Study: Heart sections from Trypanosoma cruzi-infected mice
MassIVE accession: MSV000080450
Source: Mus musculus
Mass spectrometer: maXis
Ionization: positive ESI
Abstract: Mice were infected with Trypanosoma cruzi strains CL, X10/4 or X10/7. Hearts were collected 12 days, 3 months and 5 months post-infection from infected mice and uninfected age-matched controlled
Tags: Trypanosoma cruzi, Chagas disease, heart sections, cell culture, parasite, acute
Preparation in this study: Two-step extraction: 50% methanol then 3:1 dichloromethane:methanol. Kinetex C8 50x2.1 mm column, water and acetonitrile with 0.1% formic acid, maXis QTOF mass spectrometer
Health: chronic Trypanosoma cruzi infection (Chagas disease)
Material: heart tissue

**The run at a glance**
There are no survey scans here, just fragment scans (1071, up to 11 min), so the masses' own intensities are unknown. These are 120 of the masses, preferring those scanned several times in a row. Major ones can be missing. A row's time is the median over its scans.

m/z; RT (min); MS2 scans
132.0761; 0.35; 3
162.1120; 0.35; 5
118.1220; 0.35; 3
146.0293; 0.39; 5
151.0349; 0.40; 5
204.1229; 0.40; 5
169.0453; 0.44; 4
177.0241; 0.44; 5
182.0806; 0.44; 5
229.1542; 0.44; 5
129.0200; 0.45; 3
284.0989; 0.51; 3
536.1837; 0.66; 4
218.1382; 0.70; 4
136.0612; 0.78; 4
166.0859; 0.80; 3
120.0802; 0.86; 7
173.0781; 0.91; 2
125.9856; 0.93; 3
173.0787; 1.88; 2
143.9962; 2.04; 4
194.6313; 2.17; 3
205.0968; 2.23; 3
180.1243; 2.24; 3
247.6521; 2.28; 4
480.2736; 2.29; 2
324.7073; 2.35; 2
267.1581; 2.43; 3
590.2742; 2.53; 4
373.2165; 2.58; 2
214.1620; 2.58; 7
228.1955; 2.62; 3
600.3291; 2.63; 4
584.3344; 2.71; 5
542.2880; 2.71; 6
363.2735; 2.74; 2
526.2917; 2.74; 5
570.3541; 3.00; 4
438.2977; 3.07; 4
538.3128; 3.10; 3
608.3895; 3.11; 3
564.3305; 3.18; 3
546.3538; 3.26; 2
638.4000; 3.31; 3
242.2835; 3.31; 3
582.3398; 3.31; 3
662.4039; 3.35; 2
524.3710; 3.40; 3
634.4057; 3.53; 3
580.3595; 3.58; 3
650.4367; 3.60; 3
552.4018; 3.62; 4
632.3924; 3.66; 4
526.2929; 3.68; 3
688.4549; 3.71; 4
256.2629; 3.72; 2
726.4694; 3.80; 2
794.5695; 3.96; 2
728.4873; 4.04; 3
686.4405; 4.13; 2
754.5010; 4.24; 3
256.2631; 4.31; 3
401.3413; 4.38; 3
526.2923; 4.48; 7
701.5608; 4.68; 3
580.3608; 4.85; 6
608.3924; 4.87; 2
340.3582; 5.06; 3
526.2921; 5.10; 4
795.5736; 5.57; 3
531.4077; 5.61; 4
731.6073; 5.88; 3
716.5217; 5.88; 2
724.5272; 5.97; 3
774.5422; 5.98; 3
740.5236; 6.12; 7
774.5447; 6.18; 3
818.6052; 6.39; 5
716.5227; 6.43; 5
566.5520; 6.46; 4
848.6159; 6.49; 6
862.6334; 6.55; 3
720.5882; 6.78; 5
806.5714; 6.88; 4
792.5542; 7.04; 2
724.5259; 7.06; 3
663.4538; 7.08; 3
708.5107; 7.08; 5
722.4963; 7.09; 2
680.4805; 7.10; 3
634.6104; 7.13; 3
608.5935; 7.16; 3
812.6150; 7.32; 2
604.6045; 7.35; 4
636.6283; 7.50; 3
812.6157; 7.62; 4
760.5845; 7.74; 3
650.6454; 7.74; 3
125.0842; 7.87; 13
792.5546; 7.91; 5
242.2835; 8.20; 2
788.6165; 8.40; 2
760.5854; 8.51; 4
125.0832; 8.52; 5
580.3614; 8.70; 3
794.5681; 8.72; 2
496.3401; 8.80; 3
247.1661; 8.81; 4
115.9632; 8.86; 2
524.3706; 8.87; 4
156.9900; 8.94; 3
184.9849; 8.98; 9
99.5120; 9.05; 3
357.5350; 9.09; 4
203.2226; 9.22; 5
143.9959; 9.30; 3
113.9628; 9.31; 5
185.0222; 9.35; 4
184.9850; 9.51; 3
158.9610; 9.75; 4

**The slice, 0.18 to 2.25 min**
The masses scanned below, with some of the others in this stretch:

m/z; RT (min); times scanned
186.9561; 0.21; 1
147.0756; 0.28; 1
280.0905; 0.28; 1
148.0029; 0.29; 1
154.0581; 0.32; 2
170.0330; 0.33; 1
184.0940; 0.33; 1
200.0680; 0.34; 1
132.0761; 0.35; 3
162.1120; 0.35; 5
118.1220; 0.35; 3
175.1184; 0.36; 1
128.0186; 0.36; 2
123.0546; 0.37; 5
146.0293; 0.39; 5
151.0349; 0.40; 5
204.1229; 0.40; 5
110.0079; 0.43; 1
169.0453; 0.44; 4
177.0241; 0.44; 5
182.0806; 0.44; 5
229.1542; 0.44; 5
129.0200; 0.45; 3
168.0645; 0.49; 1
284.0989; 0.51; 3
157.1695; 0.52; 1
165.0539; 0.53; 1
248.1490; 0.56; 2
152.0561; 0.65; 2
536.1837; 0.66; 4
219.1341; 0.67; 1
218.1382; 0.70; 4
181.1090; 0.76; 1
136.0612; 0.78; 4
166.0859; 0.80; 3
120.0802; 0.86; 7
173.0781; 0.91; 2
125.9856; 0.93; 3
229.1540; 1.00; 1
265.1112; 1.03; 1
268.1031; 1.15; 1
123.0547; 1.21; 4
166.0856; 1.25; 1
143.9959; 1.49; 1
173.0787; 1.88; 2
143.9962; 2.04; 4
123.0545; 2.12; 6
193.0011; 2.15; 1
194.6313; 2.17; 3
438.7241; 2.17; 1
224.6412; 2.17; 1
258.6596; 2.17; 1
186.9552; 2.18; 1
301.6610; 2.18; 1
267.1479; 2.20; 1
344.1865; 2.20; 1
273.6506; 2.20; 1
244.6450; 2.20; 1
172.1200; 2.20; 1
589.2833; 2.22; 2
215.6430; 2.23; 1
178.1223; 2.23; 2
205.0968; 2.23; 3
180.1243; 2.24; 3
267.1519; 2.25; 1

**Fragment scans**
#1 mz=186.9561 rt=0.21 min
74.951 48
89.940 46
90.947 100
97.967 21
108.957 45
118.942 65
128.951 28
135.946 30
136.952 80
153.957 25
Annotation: Likely inorganic or metal-containing ion. A better scan would help confirm this.

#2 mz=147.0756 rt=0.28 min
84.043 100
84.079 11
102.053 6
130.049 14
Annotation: C5H10N2O3, seen as [M+H]+. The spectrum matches Glutamine, N=C(O)CCC(N)C(=O)O (MSI level 2).
Annotated peaks: m/z 84.043 C4H6NO+ (CH5NO2 lost) | m/z 102.053 C4H8NO2+ (CH3NO lost) | m/z 130.049 C5H8NO3+ (NH3 lost)

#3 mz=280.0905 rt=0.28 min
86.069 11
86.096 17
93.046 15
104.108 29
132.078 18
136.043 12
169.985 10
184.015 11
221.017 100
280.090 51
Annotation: Likely Glycero-3-phosphocholine, C[N+](C)(C)CCOP(=O)([O-])OCC(O)CO or a close isomer (C8H20NO6P, [M+Na]+).
Annotated peaks: m/z 86.096 C5H12N+ | m/z 221.017 C5H11NaO6P+ (C3H9N lost) | m/z 280.090 C8H20NNaO6P+ (precursor)
Structure candidates for C8H20NO6P [M+Na]+, most likely first: Glycero-3-phosphocholine, C[N+](C)(C)CCOP(=O)([O-])OCC(O)CO: 33% | beta-glycerylphosphocholine, C[N+](C)(C)CCOP(=O)([O-])OC(CO)CO: 4% | none of these: 63%

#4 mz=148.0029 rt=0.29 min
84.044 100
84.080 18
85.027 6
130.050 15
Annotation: Ion formula probably C2H7NNaO3S+. The call may need more than this one scan. Some main peaks are unassigned, so the spectrum may be mixed.

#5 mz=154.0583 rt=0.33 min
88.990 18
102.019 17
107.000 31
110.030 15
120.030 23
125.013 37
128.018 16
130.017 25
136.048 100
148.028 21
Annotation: Ion formula probably C4H9N3NaO2+. A better scan would help confirm this. Some main peaks are unassigned, so the spectrum may be mixed.

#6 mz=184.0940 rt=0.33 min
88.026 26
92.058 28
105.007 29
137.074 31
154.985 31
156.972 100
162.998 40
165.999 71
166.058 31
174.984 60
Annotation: Ion formula probably C7H15NNaO3+. This ion alone may not settle the call. Some main peaks are unassigned, so the spectrum may be mixed.

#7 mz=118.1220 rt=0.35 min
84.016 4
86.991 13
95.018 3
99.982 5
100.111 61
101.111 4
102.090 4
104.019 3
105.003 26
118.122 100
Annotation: Tentatively N,N-Diethylethanolamine, CCN(CC)CCO (C6H15NO, [M+H]+).
Annotated peaks: m/z 100.111 C6H14N+ (H2O lost) | m/z 102.090 C5H12NO+ (CH4 lost) | m/z 118.122 C6H16NO+ (precursor)
Structure candidates for C6H15NO [M+H]+, most likely first: N,N-Diethylethanolamine, CCN(CC)CCO: 55% | none of these: 45%

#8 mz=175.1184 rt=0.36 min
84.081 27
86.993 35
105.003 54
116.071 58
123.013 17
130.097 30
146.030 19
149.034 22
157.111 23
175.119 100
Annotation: Tentatively Arginine, NC(N)=NCCCC(N)C(=O)O (C6H14N4O2, [M+H]+).

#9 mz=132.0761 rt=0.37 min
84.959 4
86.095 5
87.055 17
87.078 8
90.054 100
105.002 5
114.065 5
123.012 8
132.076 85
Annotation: Likely Creatine, CN(CC(=O)O)C(=N)N (C4H9N3O2, [M+H]+).
Annotated peaks: m/z 87.055 C3H7N2O+ (CH3NO lost) | m/z 90.054 C3H8NO2+ (CH2N2 lost) | m/z 114.065 C4H8N3O+ (H2O lost) | m/z 132.076 C4H10N3O2+ (precursor)
Structure candidates for C4H9N3O2 [M+H]+, most likely first: Creatine, CN(CC(=O)O)C(=N)N: 85% | none of these: 15%

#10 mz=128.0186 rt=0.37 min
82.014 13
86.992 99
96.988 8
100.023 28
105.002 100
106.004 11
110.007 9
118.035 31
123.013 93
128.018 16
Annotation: Reads as magnesium adduct ion (MgC3H6NO3+).

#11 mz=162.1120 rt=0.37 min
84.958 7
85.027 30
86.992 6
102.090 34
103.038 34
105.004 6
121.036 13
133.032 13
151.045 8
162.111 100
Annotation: Ion formula C7H16NO3+; adduct and structure open.
Annotated peaks: m/z 85.027 C4H5O2+ | m/z 102.090 C5H12NO+ (C2H4O2 lost) | m/z 103.038 C4H7O3+ (C3H9N lost) | m/z 162.111 C7H16NO3+ (precursor)

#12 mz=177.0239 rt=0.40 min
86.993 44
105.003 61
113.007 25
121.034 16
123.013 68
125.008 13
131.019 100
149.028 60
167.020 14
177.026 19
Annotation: Neutral losses: CO to 149.028, CH2O2 to 131.019, CH2O2 + H2O to 113.007. No formula scored well. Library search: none.

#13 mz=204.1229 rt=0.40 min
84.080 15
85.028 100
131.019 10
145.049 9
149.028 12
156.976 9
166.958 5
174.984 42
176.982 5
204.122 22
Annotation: Ion formula C9H18NO4+; adduct and structure open. A better scan would help confirm this.
Annotated peaks: m/z 84.080 C5H10N+ | m/z 85.028 C4H5O2+ | m/z 145.049 C6H9O4+ (C3H9N lost) | m/z 204.122 C9H18NO4+ (precursor)

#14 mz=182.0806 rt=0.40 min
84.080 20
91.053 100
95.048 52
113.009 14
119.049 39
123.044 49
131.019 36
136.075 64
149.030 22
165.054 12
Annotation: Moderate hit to Tyrosine, NC(Cc1ccc(O)cc1)C(=O)O; C9H11NO3 as [M+H]+. The formula is firmer than the structure.
Annotated peaks: m/z 91.053 C7H7+ (C2H5NO3 lost) | m/z 95.048 C6H7O+ (C3H5NO2 lost) | m/z 119.049 C8H7O+ (CH5NO2 lost) | m/z 123.044 C7H7O2+ (C2H5NO lost) | m/z 136.075 C8H10NO+ (CH2O2 lost) | m/z 165.054 C9H9O3+ (NH3 lost)

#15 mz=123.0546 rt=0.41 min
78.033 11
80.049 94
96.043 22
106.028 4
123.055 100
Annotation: C6H6N2O, seen as [M+H]+; assigned to Nicotinamide, NC(=O)c1cccnc1.
Annotated peaks: m/z 78.033 C5H4N+ (CH3NO lost) | m/z 80.049 C5H6N+ (HNCO lost) | m/z 96.043 C5H6NO+ (HCN lost) | m/z 106.028 C6H4NO+ (NH3 lost) | m/z 123.055 C6H7N2O+ (precursor)
Structure candidates for C6H6N2O [M+H]+, most likely first: Nicotinamide, NC(=O)c1cccnc1: 91% | none of these: 9%

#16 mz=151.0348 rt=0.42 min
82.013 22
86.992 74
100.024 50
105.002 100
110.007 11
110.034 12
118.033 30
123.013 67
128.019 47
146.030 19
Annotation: Reads as magnesium adduct ion (MgC5H7N2O2+).

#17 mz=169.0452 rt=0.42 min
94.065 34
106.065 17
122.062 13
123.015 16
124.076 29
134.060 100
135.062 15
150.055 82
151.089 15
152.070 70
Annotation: Low-mass fragments fit 94.065 C6H8N+. No formula scored well. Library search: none.

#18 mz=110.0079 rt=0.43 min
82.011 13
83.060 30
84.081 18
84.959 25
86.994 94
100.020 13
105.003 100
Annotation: Reads as magnesium adduct ion (MgC3H4NO2+).

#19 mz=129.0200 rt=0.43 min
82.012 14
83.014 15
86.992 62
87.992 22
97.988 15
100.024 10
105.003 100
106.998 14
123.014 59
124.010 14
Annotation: Neutral losses: CH2O2 to 83.014. Low-mass fragments fit 83.014 C4H3O2+. No formula scored well. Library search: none.

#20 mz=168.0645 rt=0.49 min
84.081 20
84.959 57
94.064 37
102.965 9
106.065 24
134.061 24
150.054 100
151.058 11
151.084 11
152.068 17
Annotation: Likely formula C8H9NO3 ([M+H]+, ion C8H10NO3+).
Annotated peaks: m/z 84.081 C5H10N+ (C3O3 lost) | m/z 94.064 C6H8N+ (C2H2O3 lost) | m/z 106.065 C7H8N+ (CH2O3 lost) | m/z 150.054 C8H8NO2+ (H2O lost)
Structure candidates for C8H9NO3 [M+H]+, most likely first: Pyridoxal, Cc1ncc(CO)c(C=O)c1O: 26% | 3-hydroxy-2-(1,3-oxazol-4-ylmethylidene)butanal, CC(O)C(C=O)=Cc1cocn1: 5% | none of these: 69%

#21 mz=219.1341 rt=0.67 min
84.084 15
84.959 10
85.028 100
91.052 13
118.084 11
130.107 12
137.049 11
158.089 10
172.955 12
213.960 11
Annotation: Ion formula probably C9H19N2O4+.

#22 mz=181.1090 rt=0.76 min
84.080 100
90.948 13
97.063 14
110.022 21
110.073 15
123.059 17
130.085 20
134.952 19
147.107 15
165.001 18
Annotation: Low-mass fragments fit 84.080 C5H10N+. Commonly read as 84.080 (lysine or pipecolate immonium), though other structures fit. No formula scored well. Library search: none.

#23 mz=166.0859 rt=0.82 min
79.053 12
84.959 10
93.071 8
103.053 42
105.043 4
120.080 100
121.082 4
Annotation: Level 2: Phenylalanine | C9H11NO2 | [M+H]+ | NC(Cc1ccccc1)C(=O)O.
Annotated peaks: m/z 79.053 C6H7+ (C3H5NO2 lost) | m/z 103.053 C8H7+ (CH5NO2 lost) | m/z 120.080 C8H10N+ phenylalanine immonium

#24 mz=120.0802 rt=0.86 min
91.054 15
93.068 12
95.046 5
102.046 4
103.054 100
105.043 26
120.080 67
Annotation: Ion formula C8H10N+; adduct and structure open.
Annotated peaks: m/z 91.054 C7H7+ (CH3N lost) | m/z 93.068 C7H9+ (HCN lost) | m/z 103.054 C8H7+ (NH3 lost) | m/z 120.080 C8H10N+ (precursor)

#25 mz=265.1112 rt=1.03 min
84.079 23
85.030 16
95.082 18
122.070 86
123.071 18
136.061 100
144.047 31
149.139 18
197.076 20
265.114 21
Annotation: Ion formula probably C12H17N4OS+.
Annotated peaks: m/z 84.079 C5H10N+ | m/z 122.070 C6H8N3+ | m/z 144.047 C6H10NOS+

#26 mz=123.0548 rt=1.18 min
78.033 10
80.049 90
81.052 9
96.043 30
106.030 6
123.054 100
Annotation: C6H6N2O, seen as [M+H]+; assigned to Nicotinamide, NC(=O)c1cccnc1.
Annotated peaks: m/z 78.033 C5H4N+ (CH3NO lost) | m/z 80.049 C5H6N+ (HNCO lost) | m/z 96.043 C5H6NO+ (HCN lost) | m/z 106.030 C6H4NO+ (NH3 lost) | m/z 123.054 C6H7N2O+ (precursor)
Structure candidates for C6H6N2O [M+H]+, most likely first: Nicotinamide, NC(=O)c1cccnc1: 90% | none of these: 10%

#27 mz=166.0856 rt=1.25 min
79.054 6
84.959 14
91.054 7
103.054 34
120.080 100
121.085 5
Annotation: [M+H]+ of Phenylalanine (C9H11NO2); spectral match. c1cccc(CC(N)C(=O)O)c1.
Annotated peaks: m/z 79.054 C6H7+ (C3H5NO2 lost) | m/z 91.054 C7H7+ benzyl/tropylium | m/z 103.054 C8H7+ (CH5NO2 lost) | m/z 120.080 C8H10N+ phenylalanine immonium

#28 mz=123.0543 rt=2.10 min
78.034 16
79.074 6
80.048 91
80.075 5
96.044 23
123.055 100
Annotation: Tentatively Nicotinamide, NC(=O)c1cccnc1 (C6H6N2O, [M+H]+).
Annotated peaks: m/z 78.034 C5H4N+ (CH3NO lost) | m/z 80.048 C5H6N+ (HNCO lost) | m/z 96.044 C5H6NO+ (HCN lost) | m/z 123.055 C6H7N2O+ (precursor)
Structure candidates for C6H6N2O [M+H]+, most likely first: Nicotinamide, NC(=O)c1cccnc1: 64% | none of these: 36%

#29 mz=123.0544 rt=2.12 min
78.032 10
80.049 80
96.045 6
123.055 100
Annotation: Likely Nicotinamide, NC(=O)c1cccnc1 (C6H6N2O, [M+H]+).
Annotated peaks: m/z 78.032 C5H4N+ (CH3NO lost) | m/z 80.049 C5H6N+ (HNCO lost) | m/z 96.045 C5H6NO+ (HCN lost) | m/z 123.055 C6H7N2O+ (precursor)
Structure candidates for C6H6N2O [M+H]+, most likely first: Nicotinamide, NC(=O)c1cccnc1: 90% | none of these: 10%

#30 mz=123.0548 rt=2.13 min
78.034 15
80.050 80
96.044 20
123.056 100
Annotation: Likely Nicotinamide, NC(=O)c1cccnc1 (C6H6N2O, [M+H]+). Class: Pyridines and derivatives.
Annotated peaks: m/z 78.034 C5H4N+ (CH3NO lost) | m/z 80.050 C5H6N+ (HNCO lost) | m/z 96.044 C5H6NO+ (HCN lost) | m/z 123.056 C6H7N2O+ (precursor)
Structure candidates for C6H6N2O [M+H]+, most likely first: Nicotinamide, NC(=O)c1cccnc1: 90% | none of these: 10%

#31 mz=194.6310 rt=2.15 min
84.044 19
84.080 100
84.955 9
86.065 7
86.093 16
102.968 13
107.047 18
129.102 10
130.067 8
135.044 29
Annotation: No formula scored well. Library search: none.

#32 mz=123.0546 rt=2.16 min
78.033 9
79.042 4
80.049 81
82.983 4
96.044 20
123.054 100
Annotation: Likely Nicotinamide, NC(=O)c1cccnc1 (C6H6N2O, [M+H]+).
Annotated peaks: m/z 78.033 C5H4N+ (CH3NO lost) | m/z 80.049 C5H6N+ (HNCO lost) | m/z 96.044 C5H6NO+ (HCN lost) | m/z 123.054 C6H7N2O+ (precursor)
Structure candidates for C6H6N2O [M+H]+, most likely first: Nicotinamide, NC(=O)c1cccnc1: 89% | none of these: 11%

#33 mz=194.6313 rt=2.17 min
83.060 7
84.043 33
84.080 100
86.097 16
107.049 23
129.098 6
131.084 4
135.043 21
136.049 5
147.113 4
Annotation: No formula scored well. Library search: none.

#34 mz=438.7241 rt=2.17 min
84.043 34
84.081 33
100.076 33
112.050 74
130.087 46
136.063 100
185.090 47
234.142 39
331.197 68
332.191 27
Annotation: Low-mass fragments fit 84.081 C5H10N+. Commonly read as 84.081 (lysine or pipecolate immonium), though other structures fit. No formula scored well. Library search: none.

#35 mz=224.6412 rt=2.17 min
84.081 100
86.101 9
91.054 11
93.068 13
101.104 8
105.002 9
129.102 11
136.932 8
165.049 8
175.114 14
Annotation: No formula scored well. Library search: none.

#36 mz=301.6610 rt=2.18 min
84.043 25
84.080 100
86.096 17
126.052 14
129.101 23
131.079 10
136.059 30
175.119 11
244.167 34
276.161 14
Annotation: Low-mass fragments fit 86.096 C5H12N+, 84.080 C5H10N+. Commonly read as 86.096 (leucine or isoleucine immonium), 84.080 (lysine or pipecolate immonium), though other structures fit. No formula scored well. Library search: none.

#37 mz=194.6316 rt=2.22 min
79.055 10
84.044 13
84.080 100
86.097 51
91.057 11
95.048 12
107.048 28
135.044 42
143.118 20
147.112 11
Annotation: No formula scored well. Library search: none.

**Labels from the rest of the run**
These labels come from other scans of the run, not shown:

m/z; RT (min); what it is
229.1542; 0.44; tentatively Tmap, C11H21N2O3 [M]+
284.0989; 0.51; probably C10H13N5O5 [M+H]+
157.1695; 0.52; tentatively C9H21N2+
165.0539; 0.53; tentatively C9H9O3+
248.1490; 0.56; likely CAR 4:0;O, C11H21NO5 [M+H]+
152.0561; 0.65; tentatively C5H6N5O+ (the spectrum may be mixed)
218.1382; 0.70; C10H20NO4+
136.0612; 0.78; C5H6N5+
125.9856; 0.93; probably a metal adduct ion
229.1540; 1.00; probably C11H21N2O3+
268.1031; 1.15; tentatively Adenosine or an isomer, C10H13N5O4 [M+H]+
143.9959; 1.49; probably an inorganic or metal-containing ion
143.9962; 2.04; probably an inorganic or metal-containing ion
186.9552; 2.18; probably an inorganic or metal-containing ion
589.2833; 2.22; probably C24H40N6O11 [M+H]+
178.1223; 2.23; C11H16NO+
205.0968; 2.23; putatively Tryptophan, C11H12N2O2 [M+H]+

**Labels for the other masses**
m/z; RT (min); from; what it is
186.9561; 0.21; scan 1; probably an inorganic or metal-containing ion
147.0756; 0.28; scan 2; putatively Glutamine, C5H10N2O3 [M+H]+
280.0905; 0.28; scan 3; likely Glycero-3-phosphocholine or an isomer, C8H20NO6P [M+Na]+
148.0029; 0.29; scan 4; tentatively C2H7NNaO3S+ (the spectrum may be mixed)
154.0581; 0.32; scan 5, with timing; probably [M+Na]+ of the molecule that gives 132.0761 (likely Creatine)
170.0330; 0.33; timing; probably [M+K]+ of the molecule that gives 132.0761 (likely Creatine)
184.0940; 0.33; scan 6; tentatively C7H15NNaO3+ (the spectrum may be mixed)
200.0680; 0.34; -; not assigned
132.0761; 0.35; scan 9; likely Creatine, C4H9N3O2 [M+H]+
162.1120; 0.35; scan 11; C7H16NO3+
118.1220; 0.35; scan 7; tentatively N,N-Diethylethanolamine, C6H15NO [M+H]+, usually a lab contaminant
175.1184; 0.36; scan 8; tentatively Arginine, C6H14N4O2 [M+H]+
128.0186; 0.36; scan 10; probably a magnesium adduct ion
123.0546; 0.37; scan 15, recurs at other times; Nicotinamide, C6H6N2O [M+H]+ (perhaps background, or a peak's tail)
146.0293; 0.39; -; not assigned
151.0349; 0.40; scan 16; probably a magnesium adduct ion
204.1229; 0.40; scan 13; probably C9H18NO4+
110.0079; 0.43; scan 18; probably a magnesium adduct ion
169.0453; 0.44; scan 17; not assigned
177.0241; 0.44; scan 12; not assigned
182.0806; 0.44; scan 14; tentatively Tyrosine or an isomer, C9H11NO3 [M+H]+
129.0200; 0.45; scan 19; not assigned
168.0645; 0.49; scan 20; probably C8H9NO3 [M+H]+
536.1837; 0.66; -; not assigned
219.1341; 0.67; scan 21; tentatively C9H19N2O4+
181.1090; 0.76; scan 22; not assigned
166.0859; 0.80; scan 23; putatively Phenylalanine, C9H11NO2 [M+H]+
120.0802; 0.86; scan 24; C8H10N+
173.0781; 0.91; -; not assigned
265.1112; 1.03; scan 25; tentatively C12H17N4OS+
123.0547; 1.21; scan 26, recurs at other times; Nicotinamide, C6H6N2O [M+H]+ (perhaps background, or a peak's tail)
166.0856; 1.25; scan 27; putatively Phenylalanine, C9H11NO2 [M+H]+
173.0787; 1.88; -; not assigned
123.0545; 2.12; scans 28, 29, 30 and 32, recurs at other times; likely Nicotinamide, C6H6N2O [M+H]+ (perhaps background, or a peak's tail)
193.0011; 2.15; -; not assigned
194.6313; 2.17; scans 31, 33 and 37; not assigned
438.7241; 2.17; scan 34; not assigned
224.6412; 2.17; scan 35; not assigned
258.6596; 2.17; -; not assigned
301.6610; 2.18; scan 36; not assigned
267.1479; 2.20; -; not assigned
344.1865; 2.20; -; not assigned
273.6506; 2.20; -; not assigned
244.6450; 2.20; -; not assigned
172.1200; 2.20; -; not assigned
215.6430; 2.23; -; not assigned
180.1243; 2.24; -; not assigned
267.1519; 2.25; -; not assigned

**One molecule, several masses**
- At 0.35 min, 3 masses probably come from one molecule, likely Creatine (C4H9N3O2): 132.0761 [M+H]+, 154.0581 [M+Na]+ and 170.0330 [M+K]+.